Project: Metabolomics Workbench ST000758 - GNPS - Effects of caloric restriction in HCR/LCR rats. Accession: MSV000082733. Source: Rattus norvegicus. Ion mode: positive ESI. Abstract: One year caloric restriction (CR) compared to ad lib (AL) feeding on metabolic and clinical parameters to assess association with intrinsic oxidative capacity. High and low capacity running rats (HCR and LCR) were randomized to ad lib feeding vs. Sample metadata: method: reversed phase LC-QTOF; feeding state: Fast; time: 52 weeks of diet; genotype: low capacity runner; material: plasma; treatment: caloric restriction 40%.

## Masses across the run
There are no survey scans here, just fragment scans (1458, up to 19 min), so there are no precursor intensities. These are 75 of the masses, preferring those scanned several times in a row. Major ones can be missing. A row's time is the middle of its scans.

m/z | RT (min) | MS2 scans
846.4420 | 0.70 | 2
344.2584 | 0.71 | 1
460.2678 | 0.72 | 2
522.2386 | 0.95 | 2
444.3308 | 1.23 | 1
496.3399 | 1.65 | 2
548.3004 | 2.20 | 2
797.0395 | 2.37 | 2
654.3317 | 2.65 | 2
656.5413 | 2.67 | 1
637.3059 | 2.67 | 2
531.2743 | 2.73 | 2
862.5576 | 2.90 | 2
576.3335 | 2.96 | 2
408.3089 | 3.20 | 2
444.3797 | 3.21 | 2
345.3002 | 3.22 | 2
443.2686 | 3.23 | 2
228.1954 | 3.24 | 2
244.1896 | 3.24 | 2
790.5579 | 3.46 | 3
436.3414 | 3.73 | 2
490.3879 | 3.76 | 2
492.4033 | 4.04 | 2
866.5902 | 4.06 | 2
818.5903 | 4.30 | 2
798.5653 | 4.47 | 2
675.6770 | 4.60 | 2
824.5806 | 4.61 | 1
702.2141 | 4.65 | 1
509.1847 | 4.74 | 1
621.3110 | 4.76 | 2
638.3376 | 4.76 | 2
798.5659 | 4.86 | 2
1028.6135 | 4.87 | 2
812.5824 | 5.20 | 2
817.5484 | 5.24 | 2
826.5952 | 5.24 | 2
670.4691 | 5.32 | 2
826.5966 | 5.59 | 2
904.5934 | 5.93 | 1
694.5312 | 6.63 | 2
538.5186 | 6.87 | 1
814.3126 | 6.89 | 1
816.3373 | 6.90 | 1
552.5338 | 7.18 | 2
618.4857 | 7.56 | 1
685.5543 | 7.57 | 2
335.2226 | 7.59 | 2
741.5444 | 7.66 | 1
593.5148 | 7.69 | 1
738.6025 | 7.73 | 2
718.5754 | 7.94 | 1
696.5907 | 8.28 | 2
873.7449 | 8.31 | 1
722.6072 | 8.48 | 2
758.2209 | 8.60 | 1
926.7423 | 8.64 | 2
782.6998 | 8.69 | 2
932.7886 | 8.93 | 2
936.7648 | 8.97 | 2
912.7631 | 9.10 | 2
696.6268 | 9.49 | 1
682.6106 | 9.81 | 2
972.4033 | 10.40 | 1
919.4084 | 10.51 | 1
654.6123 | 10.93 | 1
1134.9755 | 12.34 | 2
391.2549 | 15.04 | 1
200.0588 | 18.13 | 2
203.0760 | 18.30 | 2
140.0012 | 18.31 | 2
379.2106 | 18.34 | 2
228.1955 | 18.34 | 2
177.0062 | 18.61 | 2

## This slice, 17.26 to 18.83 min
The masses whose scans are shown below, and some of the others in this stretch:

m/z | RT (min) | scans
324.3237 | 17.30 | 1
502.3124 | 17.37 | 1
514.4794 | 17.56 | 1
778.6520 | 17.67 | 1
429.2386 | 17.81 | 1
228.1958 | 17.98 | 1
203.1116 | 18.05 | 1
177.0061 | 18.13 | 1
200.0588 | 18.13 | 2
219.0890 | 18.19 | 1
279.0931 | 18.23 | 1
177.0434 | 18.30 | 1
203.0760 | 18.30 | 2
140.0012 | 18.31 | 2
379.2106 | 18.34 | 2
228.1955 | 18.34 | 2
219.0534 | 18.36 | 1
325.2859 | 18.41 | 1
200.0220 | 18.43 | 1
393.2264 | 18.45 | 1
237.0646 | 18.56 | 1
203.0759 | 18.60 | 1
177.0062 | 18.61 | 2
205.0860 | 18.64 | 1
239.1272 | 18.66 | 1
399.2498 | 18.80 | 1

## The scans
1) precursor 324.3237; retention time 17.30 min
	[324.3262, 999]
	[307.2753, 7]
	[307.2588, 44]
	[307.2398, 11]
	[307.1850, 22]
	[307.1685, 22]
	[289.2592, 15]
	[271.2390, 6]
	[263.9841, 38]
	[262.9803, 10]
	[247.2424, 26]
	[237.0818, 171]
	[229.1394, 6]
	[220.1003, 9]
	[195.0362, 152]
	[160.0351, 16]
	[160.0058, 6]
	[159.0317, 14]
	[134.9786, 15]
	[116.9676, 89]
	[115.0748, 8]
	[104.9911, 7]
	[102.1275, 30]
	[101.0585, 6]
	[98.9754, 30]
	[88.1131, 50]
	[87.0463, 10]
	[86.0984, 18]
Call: Small ions: 102.1275 C6H16N+, 88.1131 C5H14N+. Formula: undetermined. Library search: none.

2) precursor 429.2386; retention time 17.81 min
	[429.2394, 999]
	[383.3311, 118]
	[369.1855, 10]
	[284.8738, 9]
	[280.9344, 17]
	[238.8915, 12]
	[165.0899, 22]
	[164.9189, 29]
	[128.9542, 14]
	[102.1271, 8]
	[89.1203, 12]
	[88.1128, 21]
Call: Small ions: 102.1271 C6H16N+, 88.1128 C5H14N+. Formula: undetermined. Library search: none.

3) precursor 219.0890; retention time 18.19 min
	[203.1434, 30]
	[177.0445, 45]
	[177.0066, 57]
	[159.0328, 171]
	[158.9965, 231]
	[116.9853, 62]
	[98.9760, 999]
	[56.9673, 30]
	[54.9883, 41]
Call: Reads as metal adduct ion.

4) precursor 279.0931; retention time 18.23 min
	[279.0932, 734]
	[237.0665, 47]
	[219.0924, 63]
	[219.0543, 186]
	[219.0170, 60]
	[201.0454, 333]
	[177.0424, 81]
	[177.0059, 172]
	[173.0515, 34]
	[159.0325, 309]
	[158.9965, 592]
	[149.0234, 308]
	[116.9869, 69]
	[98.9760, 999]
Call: Losses from the precursor: C6H6 to 201.0454. The ion is C18H16OP+. Much of the strong signal is not assigned to this ion.

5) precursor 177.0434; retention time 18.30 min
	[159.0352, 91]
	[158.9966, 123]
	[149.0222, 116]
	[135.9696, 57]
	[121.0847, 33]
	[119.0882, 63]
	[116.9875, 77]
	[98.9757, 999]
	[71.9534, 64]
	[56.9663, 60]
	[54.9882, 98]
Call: Reads as metal adduct ion.

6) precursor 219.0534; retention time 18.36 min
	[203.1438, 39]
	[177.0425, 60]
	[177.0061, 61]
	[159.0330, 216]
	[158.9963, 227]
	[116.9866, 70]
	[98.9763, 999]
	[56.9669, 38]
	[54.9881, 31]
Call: Reads as metal adduct ion.

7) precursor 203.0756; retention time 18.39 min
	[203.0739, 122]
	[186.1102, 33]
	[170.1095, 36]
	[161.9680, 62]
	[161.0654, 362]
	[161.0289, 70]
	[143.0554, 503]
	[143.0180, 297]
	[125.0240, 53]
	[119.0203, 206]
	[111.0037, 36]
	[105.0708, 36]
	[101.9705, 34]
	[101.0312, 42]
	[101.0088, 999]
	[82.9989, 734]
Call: Losses from the precursor: C2H2O to 161.0654, C2H4O2 to 143.0554. Formula: undetermined. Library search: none.

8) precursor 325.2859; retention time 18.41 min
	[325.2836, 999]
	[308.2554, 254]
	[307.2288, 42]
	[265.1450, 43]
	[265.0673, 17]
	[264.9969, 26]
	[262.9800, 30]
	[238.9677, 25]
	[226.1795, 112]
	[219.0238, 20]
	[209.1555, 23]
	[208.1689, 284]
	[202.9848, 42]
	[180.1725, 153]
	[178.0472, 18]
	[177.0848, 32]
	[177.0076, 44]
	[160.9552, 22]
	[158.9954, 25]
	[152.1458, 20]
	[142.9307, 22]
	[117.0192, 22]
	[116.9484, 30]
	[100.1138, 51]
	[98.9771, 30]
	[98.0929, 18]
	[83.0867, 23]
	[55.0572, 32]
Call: Small ions: 117.0192 C4H5O4+. Formula: undetermined. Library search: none.

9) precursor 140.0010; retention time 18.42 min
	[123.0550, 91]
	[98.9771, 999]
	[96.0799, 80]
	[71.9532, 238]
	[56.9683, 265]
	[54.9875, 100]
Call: Reads as inorganic or metal-containing ion.

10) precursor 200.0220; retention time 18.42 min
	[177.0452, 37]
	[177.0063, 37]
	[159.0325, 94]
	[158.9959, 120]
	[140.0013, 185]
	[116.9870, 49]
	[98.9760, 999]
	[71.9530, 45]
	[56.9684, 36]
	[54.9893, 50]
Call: Probably not a sample metabolite as such: calcium adduct ion, CaC6H10NO4+.

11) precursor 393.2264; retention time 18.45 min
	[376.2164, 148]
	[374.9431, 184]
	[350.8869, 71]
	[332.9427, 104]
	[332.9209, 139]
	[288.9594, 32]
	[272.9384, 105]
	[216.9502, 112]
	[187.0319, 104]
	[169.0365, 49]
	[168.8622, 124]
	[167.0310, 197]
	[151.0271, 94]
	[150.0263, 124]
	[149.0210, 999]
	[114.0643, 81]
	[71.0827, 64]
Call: Best ion formula, uncertain: C22H33O6+. A better scan would help confirm this. Much of the strong signal is not assigned to this ion.

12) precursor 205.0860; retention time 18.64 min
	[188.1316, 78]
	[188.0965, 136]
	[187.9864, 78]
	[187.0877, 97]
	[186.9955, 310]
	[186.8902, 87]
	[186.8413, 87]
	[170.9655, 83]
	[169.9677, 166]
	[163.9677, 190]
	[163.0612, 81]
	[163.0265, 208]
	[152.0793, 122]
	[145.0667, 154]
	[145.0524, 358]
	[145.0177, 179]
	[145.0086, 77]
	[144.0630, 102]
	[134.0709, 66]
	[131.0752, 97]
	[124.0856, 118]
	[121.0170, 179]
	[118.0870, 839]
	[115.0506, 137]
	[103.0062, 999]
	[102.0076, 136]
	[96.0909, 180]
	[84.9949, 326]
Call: Best ion formula, uncertain: C12H13O3+. This spectrum alone may not be enough to confirm it. Much of the strong signal is not assigned to this ion.

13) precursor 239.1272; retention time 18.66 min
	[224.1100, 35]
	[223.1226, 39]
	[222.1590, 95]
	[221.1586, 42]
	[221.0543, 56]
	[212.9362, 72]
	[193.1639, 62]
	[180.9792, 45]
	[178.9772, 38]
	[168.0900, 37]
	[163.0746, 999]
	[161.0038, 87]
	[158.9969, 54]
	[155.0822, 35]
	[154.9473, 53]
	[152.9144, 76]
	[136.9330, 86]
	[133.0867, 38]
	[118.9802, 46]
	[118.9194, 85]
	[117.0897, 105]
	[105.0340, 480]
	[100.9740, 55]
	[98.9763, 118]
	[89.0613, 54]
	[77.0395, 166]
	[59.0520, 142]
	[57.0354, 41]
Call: Best ion formula, uncertain: C13H19O4+. This spectrum alone may not be enough to confirm it.

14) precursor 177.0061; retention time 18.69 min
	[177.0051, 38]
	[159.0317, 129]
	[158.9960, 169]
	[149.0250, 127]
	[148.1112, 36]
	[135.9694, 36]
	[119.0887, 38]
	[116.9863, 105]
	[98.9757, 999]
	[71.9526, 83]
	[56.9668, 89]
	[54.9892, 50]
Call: Reads as metal adduct ion.

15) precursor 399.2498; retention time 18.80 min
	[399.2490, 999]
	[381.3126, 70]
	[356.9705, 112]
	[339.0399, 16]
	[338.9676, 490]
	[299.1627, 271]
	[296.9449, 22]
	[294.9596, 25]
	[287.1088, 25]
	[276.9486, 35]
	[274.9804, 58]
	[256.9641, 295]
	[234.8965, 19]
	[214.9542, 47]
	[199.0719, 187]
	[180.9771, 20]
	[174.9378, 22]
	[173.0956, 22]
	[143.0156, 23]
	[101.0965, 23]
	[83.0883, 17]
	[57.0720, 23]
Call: Best ion formula, uncertain: C18H40O7P+. A better scan would help confirm this.

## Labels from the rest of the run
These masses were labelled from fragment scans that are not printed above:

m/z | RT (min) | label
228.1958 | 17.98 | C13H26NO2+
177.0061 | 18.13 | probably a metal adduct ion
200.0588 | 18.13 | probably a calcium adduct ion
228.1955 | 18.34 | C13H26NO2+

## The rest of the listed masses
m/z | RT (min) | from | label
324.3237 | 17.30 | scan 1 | unknown
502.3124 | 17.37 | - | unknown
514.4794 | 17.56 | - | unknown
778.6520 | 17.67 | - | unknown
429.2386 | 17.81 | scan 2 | unknown
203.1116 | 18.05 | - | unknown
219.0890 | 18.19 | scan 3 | probably a metal adduct ion
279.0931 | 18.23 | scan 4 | probably C18H16OP+ (the spectrum may be mixed)
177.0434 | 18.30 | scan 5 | probably a metal adduct ion
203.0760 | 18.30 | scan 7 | unknown
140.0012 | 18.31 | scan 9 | probably an inorganic or metal-containing ion
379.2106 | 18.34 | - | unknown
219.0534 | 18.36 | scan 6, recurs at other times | probably a metal adduct ion (perhaps background, or a peak's tail)
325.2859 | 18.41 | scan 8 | unknown
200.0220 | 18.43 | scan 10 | probably a calcium adduct ion
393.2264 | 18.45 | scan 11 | tentatively C22H33O6+ (the spectrum may be mixed)
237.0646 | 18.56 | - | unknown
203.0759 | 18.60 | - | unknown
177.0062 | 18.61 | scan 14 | probably a metal adduct ion
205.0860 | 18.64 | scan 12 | tentatively C12H13O3+ (the spectrum may be mixed)
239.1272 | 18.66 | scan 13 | tentatively C13H19O4+
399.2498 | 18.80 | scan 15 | tentatively C18H40O7P+